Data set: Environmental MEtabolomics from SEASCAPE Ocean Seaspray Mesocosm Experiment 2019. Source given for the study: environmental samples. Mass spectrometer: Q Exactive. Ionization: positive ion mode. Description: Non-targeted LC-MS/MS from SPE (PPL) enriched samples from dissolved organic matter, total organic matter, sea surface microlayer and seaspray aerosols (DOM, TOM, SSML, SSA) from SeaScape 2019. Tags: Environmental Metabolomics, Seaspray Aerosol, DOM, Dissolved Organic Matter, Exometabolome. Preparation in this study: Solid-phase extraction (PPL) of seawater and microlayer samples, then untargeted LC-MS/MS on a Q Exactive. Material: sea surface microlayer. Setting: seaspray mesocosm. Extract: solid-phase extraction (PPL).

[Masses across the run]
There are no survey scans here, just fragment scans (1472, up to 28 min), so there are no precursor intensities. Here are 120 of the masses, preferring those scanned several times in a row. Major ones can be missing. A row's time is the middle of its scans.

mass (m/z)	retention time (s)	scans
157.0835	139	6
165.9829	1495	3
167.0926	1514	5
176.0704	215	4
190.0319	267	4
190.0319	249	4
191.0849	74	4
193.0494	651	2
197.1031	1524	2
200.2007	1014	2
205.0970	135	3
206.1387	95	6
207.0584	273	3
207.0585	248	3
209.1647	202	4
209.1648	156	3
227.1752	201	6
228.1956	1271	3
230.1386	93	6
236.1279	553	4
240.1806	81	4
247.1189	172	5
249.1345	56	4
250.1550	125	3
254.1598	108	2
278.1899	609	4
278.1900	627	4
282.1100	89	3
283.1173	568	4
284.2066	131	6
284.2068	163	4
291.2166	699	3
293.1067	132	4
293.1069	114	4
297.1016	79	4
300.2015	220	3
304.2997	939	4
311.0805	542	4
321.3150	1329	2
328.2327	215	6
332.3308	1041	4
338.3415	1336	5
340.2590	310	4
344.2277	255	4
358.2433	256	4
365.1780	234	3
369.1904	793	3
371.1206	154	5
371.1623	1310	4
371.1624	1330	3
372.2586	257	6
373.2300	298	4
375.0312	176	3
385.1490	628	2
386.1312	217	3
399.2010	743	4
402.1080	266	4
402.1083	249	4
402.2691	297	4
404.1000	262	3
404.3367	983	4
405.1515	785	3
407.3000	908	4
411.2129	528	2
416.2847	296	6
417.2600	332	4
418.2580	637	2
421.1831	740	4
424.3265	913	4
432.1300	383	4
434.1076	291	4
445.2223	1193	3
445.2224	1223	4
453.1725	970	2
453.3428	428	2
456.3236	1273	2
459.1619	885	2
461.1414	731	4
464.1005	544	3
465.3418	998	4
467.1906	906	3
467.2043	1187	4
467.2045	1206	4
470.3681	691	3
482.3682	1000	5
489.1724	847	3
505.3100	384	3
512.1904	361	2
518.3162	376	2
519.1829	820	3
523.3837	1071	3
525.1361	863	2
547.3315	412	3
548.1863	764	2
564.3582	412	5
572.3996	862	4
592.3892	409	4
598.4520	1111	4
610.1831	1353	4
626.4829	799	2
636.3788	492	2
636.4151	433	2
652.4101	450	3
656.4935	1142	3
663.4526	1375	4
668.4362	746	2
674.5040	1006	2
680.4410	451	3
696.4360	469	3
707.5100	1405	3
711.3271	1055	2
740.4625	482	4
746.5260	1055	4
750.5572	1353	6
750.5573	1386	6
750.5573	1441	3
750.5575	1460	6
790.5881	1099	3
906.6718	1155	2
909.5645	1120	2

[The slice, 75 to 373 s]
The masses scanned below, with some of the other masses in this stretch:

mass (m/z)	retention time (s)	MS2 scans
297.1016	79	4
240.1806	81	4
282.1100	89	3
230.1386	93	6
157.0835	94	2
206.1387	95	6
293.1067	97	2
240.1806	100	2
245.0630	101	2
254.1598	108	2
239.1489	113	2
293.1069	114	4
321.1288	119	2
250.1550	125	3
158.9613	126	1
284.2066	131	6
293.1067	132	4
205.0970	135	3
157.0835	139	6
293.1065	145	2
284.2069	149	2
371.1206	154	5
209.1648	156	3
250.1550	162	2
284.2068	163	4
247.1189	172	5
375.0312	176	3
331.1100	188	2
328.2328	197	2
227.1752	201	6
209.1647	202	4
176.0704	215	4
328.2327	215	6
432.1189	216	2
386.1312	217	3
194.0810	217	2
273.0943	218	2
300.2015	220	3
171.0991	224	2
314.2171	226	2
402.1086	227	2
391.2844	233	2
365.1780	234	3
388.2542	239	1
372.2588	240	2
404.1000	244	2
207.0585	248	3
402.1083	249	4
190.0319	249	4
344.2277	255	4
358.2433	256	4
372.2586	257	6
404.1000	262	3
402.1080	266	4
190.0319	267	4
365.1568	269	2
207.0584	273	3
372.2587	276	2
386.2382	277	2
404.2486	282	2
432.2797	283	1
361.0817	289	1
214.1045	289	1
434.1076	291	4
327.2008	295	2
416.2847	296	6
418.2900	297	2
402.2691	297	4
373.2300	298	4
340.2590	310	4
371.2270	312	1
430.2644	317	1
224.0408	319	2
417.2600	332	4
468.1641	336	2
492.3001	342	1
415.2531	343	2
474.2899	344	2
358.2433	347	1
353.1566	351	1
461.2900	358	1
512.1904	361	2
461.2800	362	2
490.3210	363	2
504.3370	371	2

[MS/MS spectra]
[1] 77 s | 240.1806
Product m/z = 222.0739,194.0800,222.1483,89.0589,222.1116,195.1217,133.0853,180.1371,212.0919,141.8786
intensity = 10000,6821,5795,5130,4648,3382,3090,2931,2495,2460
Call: Ion formula probably C10H26NO5+. A better scan would help confirm this.

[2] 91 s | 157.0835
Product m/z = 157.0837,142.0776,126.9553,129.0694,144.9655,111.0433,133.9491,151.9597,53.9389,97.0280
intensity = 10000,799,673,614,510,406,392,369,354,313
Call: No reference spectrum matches. No confident formula. Low-mass fragments fit 97.0280 C5H5O2+.

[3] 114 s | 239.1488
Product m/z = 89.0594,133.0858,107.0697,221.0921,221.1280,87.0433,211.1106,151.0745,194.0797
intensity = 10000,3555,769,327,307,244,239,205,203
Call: [M+H]+ of C10H22O6, probably pentaethylene glycol, OCCOCCOCCOCCOCCO. Likely class: Organooxygen compounds.
Possible structures for C10H22O6 [M+H]+ (probability):
- pentaethylene glycol, OCCOCCOCCOCCOCCO (0.87)
- something else (0.13)
Peaks:
- 89.0594 = C4H9O2+
- 107.0697 = C4H11O3+
- 133.0858 = C6H13O3+

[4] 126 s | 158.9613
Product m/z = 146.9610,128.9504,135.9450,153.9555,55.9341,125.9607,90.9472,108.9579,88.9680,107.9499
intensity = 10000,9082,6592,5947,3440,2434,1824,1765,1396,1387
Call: Reads as salt cluster ion.

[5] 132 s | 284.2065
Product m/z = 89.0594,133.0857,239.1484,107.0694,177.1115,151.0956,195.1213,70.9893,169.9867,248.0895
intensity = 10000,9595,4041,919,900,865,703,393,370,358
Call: Tentatively 3,6,9,12,15-Pentaoxaheptadecan-1-ol, CCOCCOCCOCCOCCOCCO (C12H26O6, [M+NH4]+). Likely class: Organooxygen compounds.
Possible structures for C12H26O6 [M+NH4]+ (probability):
- 3,6,9,12,15-Pentaoxaheptadecan-1-ol, CCOCCOCCOCCOCCOCCO (0.54)
- something else (0.46)
Peaks:
- 89.0594 = C4H9O2+
- 107.0694 = C4H11O3+
- 133.0857 = C6H13O3+
- 151.0956 = C6H15O4+
- 195.1213 = C8H19O5+ loss of C4H11NO
- 239.1484 = C10H23O6+ loss of C2H7N

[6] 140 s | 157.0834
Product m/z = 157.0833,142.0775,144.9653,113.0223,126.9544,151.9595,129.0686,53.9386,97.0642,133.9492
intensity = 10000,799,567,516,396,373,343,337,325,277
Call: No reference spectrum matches. No confident formula. Low-mass fragments fit 97.0642 C6H9O+.

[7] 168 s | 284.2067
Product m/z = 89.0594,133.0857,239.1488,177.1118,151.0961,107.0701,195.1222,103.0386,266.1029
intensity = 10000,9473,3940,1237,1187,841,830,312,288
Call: Tentatively 3,6,9,12,15-Pentaoxaheptadecan-1-ol, CCOCCOCCOCCOCCOCCO (C12H26O6, [M+NH4]+). Likely class: Organooxygen compounds.
Possible structures for C12H26O6 [M+NH4]+ (probability):
- 3,6,9,12,15-Pentaoxaheptadecan-1-ol, CCOCCOCCOCCOCCOCCO (0.54)
- something else (0.46)
Peaks:
- 89.0594 = C4H9O2+
- 107.0701 = C4H11O3+
- 133.0857 = C6H13O3+
- 151.0961 = C6H15O4+
- 195.1222 = C8H19O5+ loss of C4H11NO
- 239.1488 = C10H23O6+ loss of C2H7N

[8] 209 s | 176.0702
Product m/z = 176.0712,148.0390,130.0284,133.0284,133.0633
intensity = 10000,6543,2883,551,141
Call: Tentatively 2-ethylisoindole-1,3-dione, CCN1C(=O)c2ccccc2C1=O (C10H9NO2, [M+H]+).
Possible structures for C10H9NO2 [M+H]+ (probability):
- 2-ethylisoindole-1,3-dione, CCN1C(=O)c2ccccc2C1=O (0.57)
- something else (0.43)
Peaks:
- 133.0284 = C8H5O2+ loss of C2H5N
- 148.0390 = C8H6NO2+ loss of C2H4
- 176.0712 = C10H10NO2+ (precursor)

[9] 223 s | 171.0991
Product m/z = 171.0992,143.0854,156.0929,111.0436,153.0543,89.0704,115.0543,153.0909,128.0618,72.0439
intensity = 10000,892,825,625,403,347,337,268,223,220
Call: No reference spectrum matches. No confident formula. Low-mass fragments fit 111.0436 C6H7O2+.

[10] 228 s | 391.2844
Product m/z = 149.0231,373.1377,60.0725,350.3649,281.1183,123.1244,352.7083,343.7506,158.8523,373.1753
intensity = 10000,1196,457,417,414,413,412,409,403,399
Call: Ion formula probably C24H39O4+. Likely class: Benzene and substituted derivatives.
Peaks:
- 149.0231 = C8H5O3+

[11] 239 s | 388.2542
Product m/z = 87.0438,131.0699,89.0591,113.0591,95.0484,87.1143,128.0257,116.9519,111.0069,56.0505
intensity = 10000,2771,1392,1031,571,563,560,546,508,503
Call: Tentatively Octaethylene glycol, OCCOCCOCCOCCOCCOCCOCCOCCO or a related isomer (C16H34O9, [M+NH4]+).
Possible structures for C16H34O9 [M+NH4]+ (probability):
- Octaethylene glycol, OCCOCCOCCOCCOCCOCCOCCOCCO (0.35)
- something else (0.65)
Peaks:
- 87.0438 = C4H7O2+
- 89.0591 = C4H9O2+
- 95.0484 = C6H7O+
- 111.0069 = C5H3O3+
- 113.0591 = C6H9O2+
- 131.0699 = C6H11O3+

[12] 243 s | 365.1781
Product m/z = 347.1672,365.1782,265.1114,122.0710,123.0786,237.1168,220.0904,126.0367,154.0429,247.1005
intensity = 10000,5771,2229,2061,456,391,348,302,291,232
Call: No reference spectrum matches. No confident formula. Mass differences fit H2O to 347.1672. Low-mass fragments fit 122.0710 C6H8N3+.

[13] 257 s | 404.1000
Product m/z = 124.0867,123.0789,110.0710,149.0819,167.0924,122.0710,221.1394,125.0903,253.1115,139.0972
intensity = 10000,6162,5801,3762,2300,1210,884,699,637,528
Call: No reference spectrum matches. No confident formula. Low-mass fragments fit 167.0924 C7H11N4O+, 149.0819 C7H9N4+, 139.0972 C6H11N4+, 124.0867 C6H10N3+, 122.0710 C6H8N3+, 110.0710 C5H8N3+. Often a marker: 110.0710 (histidine immonium); isomers are possible.

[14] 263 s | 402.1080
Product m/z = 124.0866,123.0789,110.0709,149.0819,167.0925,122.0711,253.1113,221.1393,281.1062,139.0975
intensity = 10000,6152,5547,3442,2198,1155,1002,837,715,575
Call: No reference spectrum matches. Formula candidates: C14H20N5O7S+ 0.10. Low-mass fragments fit 167.0925 C7H11N4O+, 149.0819 C7H9N4+, 139.0975 C6H11N4+, 124.0866 C6H10N3+, 122.0711 C6H8N3+, 110.0709 C5H8N3+. Often a marker: 110.0709 (histidine immonium); isomers are possible.

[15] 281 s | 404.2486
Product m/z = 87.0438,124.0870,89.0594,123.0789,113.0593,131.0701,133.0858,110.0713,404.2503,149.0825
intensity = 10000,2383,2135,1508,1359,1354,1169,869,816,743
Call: Ion formula probably C16H38NO10+. This ion alone may not settle the call.
Peaks:
- 87.0438 = C4H7O2+
- 89.0594 = C4H9O2+
- 113.0593 = C6H9O2+
- 131.0701 = C6H11O3+
- 133.0858 = C6H13O3+
- 404.2503 = C16H38NO10+ (precursor)

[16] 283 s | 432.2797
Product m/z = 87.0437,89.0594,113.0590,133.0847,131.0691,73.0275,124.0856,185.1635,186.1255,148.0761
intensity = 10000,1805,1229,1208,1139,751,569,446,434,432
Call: Ion formula probably C18H42NO10+. A better scan would help confirm this.
Peaks:
- 73.0275 = C3H5O2+
- 87.0437 = C4H7O2+
- 89.0594 = C4H9O2+
- 113.0590 = C6H9O2+
- 131.0691 = C6H11O3+
- 133.0847 = C6H13O3+
- 148.0761 = C9H10NO+

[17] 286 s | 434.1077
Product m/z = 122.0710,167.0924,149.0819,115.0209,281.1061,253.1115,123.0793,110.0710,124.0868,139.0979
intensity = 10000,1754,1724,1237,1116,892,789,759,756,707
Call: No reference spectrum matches. No confident formula. Low-mass fragments fit 167.0924 C7H11N4O+, 149.0819 C7H9N4+, 124.0868 C6H10N3+, 122.0710 C6H8N3+, 110.0710 C5H8N3+.

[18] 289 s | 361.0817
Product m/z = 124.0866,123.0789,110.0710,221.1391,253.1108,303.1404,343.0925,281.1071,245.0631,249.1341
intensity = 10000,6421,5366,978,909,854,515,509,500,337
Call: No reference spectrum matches. No confident formula. Low-mass fragments fit 124.0866 C6H10N3+, 110.0710 C5H8N3+. Often a marker: 110.0710 (histidine immonium); isomers are possible.

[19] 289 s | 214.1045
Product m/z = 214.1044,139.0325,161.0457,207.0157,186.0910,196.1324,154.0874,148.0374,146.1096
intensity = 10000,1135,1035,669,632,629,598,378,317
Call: Ion formula probably C8H17NNaO4+. This ion alone may not settle the call.

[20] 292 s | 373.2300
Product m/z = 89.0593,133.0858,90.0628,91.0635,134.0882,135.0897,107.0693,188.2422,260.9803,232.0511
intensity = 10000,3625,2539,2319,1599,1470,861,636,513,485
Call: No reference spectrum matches. No confident formula. Low-mass fragments fit 133.0858 C6H13O3+, 89.0593 C4H9O2+. Often a marker: 133.0858 (polyethylene glycol unit), 89.0593 (polyethylene glycol unit); isomers are possible.

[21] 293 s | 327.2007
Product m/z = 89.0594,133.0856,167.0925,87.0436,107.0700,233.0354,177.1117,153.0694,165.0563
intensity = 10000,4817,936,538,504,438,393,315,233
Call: [M+H]+ of C14H30O8, probably heptaethylene glycol, OCCOCCOCCOCCOCCOCCOCCO. Likely class: Organooxygen compounds.
Possible structures for C14H30O8 [M+H]+ (probability):
- heptaethylene glycol, OCCOCCOCCOCCOCCOCCOCCO (0.75)
- something else (0.25)
Peaks:
- 87.0436 = C4H7O2+
- 89.0594 = C4H9O2+
- 107.0700 = C4H11O3+
- 133.0856 = C6H13O3+

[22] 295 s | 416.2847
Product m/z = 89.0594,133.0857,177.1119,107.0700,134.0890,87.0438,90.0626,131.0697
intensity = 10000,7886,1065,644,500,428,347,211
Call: C18H42NO9+; most likely C18H38O9 as [M+NH4]+. No structure assigned. Likely class: Organooxygen compounds.
Possible structures for C18H38O9 [M+NH4]+ (probability):
- 3,6,9,12,15,18,21,24-octaoxahexacosan-1-ol, CCOCCOCCOCCOCCOCCOCCOCCOCCO (0.41)
- something else (0.59)
Peaks:
- 87.0438 = C4H7O2+
- 89.0594 = C4H9O2+
- 107.0700 = C4H11O3+
- 133.0857 = C6H13O3+
- 177.1119 = C8H17O4+

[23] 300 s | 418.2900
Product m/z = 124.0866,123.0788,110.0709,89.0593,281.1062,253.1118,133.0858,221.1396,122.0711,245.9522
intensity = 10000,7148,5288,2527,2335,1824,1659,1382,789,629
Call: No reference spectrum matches. Formula candidates: C20H40N3O6+ 0.21. Low-mass fragments fit 133.0858 C6H13O3+, 124.0866 C6H10N3+, 122.0711 C6H8N3+, 110.0709 C5H8N3+, 89.0593 C4H9O2+. Often a marker: 133.0858 (polyethylene glycol unit), 110.0709 (histidine immonium), 89.0593 (polyethylene glycol unit); isomers are possible.

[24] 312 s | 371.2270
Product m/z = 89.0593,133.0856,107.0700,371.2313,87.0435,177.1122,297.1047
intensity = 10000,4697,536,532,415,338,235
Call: [M+H]+ of C16H34O9, probably Octaethylene glycol, OCCOCCOCCOCCOCCOCCOCCOCCO. Likely class: Organooxygen compounds.
Possible structures for C16H34O9 [M+H]+ (probability):
- Octaethylene glycol, OCCOCCOCCOCCOCCOCCOCCOCCO (0.78)
- something else (0.22)
Peaks:
- 87.0435 = C4H7O2+
- 89.0593 = C4H9O2+
- 107.0700 = C4H11O3+
- 133.0856 = C6H13O3+

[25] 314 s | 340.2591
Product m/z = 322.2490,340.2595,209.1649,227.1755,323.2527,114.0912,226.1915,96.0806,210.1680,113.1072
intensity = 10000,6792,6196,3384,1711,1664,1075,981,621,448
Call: [M+H]+ of C18H33N3O3, probably O=C1CCCCCNC(=O)CCCCCNC(=O)CCCCCN1. Likely class: Lactams.
Possible structures for C18H33N3O3 [M+H]+ (probability):
- O=C1CCCCCNC(=O)CCCCCNC(=O)CCCCCN1 (0.75)
- something else (0.25)
Peaks:
- 96.0806 = C6H10N+
- 113.1072 = C6H13N2+
- 114.0912 = C6H12NO+
- 209.1649 = C12H21N2O+
- 226.1915 = C12H24N3O+
- 227.1755 = C12H23N2O2+
- 322.2490 = C18H32N3O2+ loss of H2O
- 340.2595 = C18H34N3O3+ (precursor)

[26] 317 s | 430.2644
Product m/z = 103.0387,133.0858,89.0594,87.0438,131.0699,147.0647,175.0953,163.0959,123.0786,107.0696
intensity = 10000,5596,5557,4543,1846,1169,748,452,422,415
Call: Tentatively CCOC(=O)COCCOCCOCCOCCOCCOCCOCCO (C18H36O10, [M+NH4]+). Likely class: Carboxylic acids and derivatives.
Possible structures for C18H36O10 [M+NH4]+ (probability):
- CCOC(=O)COCCOCCOCCOCCOCCOCCOCCO (0.69)
- COC(=O)CCOCCOCCOCCOCCOCCOCCOCCO (0.05)
- something else (0.26)
Peaks:
- 87.0438 = C4H7O2+
- 89.0594 = C4H9O2+
- 103.0387 = C4H7O3+
- 107.0696 = C4H11O3+
- 131.0699 = C6H11O3+
- 133.0858 = C6H13O3+
- 147.0647 = C6H11O4+
- 163.0959 = C7H15O4+
- 175.0953 = C8H15O4+

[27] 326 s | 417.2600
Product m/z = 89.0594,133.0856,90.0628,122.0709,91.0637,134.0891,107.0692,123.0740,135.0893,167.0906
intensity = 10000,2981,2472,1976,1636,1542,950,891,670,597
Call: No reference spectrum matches. No confident formula. Low-mass fragments fit 133.0856 C6H13O3+, 122.0709 C6H8N3+, 89.0594 C4H9O2+. Often a marker: 133.0856 (polyethylene glycol unit), 89.0594 (polyethylene glycol unit); isomers are possible.

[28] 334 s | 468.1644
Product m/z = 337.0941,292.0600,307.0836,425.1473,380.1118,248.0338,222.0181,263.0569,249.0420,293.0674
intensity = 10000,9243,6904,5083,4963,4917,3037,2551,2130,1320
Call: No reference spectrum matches. Formula candidates: C25H26NO8+ 0.84. If C25H26NO8+: fragment formulas: 380.1118 C21H18NO6+, 292.0600 C17H10NO4+.

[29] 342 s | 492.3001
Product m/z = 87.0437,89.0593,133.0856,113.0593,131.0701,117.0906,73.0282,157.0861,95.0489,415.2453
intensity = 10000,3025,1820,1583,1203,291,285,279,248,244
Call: Tentatively OCCOCCOCCOCCOCCOOCCOCCOCCOCCOCCO or a related isomer (C20H42O12, [M+NH4]+). Likely class: Organooxygen compounds.
Possible structures for C20H42O12 [M+NH4]+ (probability):
- OCCOCCOCCOCCOCCOOCCOCCOCCOCCOCCO (0.20)
- something else (0.80)
Peaks:
- 87.0437 = C4H7O2+
- 89.0593 = C4H9O2+
- 113.0593 = C6H9O2+
- 131.0701 = C6H11O3+
- 133.0856 = C6H13O3+

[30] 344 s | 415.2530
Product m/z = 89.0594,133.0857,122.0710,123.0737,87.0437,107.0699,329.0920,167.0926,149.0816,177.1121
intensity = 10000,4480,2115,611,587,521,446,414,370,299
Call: [M+H]+ of C18H38O10, probably Nonaethylene glycol, OCCOCCOCCOCCOCCOCCOCCOCCOCCO. Likely class: Organooxygen compounds. A better scan would help confirm this.
Possible structures for C18H38O10 [M+H]+ (probability):
- Nonaethylene glycol, OCCOCCOCCOCCOCCOCCOCCOCCOCCO (0.71)
- something else (0.29)
Peaks:
- 87.0437 = C4H7O2+
- 89.0594 = C4H9O2+
- 107.0699 = C4H11O3+
- 133.0857 = C6H13O3+

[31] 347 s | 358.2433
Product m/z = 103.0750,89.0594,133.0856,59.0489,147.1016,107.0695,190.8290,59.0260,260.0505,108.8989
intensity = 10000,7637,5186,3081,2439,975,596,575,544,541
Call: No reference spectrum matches. No confident formula. Low-mass fragments fit 147.1016 C7H15O3+, 133.0856 C6H13O3+, 107.0695 C4H11O3+, 103.0750 C5H11O2+, 89.0594 C4H9O2+, 59.0489 C3H7O+. Often a marker: 133.0856 (polyethylene glycol unit), 89.0594 (polyethylene glycol unit); isomers are possible.

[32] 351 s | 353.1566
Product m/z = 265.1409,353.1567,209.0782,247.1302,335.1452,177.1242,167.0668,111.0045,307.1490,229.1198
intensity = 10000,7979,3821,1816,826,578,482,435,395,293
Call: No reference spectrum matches. Formula candidates: C16H26NaO7+ 0.65. Top candidate: [M+Na]+ of C16H26O7. If C16H26NaO7+: peaks explained: 335.1452 C16H24NaO6+, 265.1409 C13H22NaO4+, 247.1302 C13H20NaO3+, 209.0782 C9H14NaO4+, 177.1242 C10H18NaO+, 167.0668 C7H12NaO3+, 111.0045 C3H4NaO3+.

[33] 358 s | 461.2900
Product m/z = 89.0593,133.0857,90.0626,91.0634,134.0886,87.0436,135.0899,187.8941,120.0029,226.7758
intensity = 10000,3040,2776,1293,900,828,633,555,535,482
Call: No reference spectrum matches. No confident formula. Low-mass fragments fit 133.0857 C6H13O3+, 89.0593 C4H9O2+, 87.0436 C4H7O2+. Often a marker: 133.0857 (polyethylene glycol unit), 89.0593 (polyethylene glycol unit); isomers are possible.

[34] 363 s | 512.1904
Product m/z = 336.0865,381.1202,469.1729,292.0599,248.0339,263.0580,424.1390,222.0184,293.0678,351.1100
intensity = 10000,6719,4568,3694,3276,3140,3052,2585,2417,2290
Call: Likely iron adduct ion: FeC18H38N3O10+.

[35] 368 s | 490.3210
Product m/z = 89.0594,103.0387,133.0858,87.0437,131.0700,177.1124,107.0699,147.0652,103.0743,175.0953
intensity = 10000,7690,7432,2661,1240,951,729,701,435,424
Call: Tentatively COCCOCCOCCOCCOCCOCCOCCOCCOCCOCCO (C21H44O11, [M+NH4]+). Likely class: Organooxygen compounds.
Possible structures for C21H44O11 [M+NH4]+ (probability):
- COCCOCCOCCOCCOCCOCCOCCOCCOCCOCCO (0.52)
- something else (0.48)
Peaks:
- 87.0437 = C4H7O2+
- 89.0594 = C4H9O2+
- 103.0387 = C4H7O3+
- 103.0743 = C5H11O2+
- 107.0699 = C4H11O3+
- 131.0700 = C6H11O3+
- 133.0858 = C6H13O3+
- 147.0652 = C6H11O4+
- 175.0953 = C8H15O4+
- 177.1124 = C8H17O4+

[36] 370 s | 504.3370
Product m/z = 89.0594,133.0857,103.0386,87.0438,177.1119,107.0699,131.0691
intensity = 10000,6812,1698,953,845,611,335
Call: C22H50NO11+; most likely C22H46O11 as [M+NH4]+. No structure assigned. Likely class: Organooxygen compounds.
Possible structures for C22H46O11 [M+NH4]+ (probability):
- CCOCCOCCOCCOCCOCCOCCOCCOCCOCCOCCO (0.10)
- OCCOCCOCCOCCOCCCCOCCOCCOCCOCCOCCO (0.07)
- something else (0.83)
Peaks:
- 87.0438 = C4H7O2+
- 89.0594 = C4H9O2+
- 103.0386 = C4H7O3+
- 107.0699 = C4H11O3+
- 133.0857 = C6H13O3+
- 177.1119 = C8H17O4+

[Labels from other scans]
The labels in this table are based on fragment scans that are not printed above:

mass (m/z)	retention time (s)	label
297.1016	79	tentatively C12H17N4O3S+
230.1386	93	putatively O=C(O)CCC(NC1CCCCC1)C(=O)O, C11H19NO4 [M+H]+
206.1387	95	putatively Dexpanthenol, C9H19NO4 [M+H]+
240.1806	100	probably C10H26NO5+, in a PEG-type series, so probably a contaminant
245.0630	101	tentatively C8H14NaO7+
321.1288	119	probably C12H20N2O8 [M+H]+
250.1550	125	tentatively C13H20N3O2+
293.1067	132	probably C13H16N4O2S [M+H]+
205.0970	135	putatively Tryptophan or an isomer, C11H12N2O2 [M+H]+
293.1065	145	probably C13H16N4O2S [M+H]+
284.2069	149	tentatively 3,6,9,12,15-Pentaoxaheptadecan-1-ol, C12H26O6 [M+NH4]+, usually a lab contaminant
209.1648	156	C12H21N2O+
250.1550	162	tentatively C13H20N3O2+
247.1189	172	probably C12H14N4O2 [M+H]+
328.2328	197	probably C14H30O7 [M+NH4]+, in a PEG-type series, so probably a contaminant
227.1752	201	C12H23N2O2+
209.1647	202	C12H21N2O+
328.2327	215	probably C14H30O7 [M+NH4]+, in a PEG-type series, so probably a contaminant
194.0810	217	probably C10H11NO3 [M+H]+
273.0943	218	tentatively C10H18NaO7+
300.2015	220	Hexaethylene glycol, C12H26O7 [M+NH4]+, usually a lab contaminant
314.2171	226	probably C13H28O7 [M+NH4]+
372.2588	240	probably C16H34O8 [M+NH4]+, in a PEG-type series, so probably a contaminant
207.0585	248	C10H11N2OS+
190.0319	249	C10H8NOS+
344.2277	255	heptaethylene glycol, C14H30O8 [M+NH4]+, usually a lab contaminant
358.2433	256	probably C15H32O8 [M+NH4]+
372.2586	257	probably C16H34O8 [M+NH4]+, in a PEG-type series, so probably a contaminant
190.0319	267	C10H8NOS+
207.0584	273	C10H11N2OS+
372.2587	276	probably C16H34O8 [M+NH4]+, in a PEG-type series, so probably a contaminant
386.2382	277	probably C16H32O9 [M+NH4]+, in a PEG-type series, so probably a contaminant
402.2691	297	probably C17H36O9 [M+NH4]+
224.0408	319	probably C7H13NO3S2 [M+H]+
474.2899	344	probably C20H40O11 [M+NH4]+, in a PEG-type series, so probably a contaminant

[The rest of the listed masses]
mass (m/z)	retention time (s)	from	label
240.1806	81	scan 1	tentatively C10H26NO5+, in a PEG-type series, so probably a contaminant
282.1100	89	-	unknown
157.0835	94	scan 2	unknown
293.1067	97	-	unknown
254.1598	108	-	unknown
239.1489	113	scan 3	likely pentaethylene glycol, C10H22O6 [M+H]+, usually a lab contaminant
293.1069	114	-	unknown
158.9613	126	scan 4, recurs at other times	probably a salt cluster ion (perhaps background, or a peak's tail)
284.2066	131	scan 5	tentatively 3,6,9,12,15-Pentaoxaheptadecan-1-ol, C12H26O6 [M+NH4]+, usually a lab contaminant
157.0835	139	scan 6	unknown
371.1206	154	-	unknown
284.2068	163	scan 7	tentatively 3,6,9,12,15-Pentaoxaheptadecan-1-ol, C12H26O6 [M+NH4]+, usually a lab contaminant
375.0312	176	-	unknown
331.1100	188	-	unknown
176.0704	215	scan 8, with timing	tentatively 2-ethylisoindole-1,3-dione, C10H9NO2 [M+H]+, though it may just be [M+H-H2O]+ of the molecule that gives 194.0810 (C10H11NO3)
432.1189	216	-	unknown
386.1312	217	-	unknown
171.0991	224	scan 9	unknown
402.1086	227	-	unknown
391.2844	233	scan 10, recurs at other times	tentatively C24H39O4+ (perhaps background, or a peak's tail)
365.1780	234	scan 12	unknown
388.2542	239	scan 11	tentatively Octaethylene glycol or an isomer, C16H34O9 [M+NH4]+, usually a lab contaminant
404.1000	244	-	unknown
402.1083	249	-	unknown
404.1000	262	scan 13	unknown
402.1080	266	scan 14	unknown
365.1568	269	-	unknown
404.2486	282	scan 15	tentatively C16H38NO10+
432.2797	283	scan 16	tentatively C18H42NO10+
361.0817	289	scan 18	unknown
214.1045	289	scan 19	tentatively C8H17NNaO4+
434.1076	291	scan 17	unknown
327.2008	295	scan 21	likely heptaethylene glycol, C14H30O8 [M+H]+, usually a lab contaminant
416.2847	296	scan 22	probably C18H38O9 [M+NH4]+, in a PEG-type series, so probably a contaminant
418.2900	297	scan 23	unknown
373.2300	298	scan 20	unknown
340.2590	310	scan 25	likely O=C1CCCCCNC(=O)CCCCCNC(=O)CCCCCN1, C18H33N3O3 [M+H]+, usually a lab contaminant
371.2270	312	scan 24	likely Octaethylene glycol, C16H34O9 [M+H]+, usually a lab contaminant
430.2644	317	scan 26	tentatively CCOC(=O)COCCOCCOCCOCCOCCOCCOCCO, C18H36O10 [M+NH4]+, usually a lab contaminant
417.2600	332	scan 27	unknown
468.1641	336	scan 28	unknown
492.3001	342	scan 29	tentatively OCCOCCOCCOCCOCCOOCCOCCOCCOCCOCCO or an isomer, C20H42O12 [M+NH4]+, usually a lab contaminant
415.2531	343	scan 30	likely Nonaethylene glycol, C18H38O10 [M+H]+, usually a lab contaminant
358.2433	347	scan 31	unknown
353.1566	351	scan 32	unknown
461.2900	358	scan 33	unknown
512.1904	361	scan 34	probably an iron adduct ion
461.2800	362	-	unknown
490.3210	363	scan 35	tentatively COCCOCCOCCOCCOCCOCCOCCOCCOCCOCCO, C21H44O11 [M+NH4]+, usually a lab contaminant
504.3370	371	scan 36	probably C22H46O11 [M+NH4]+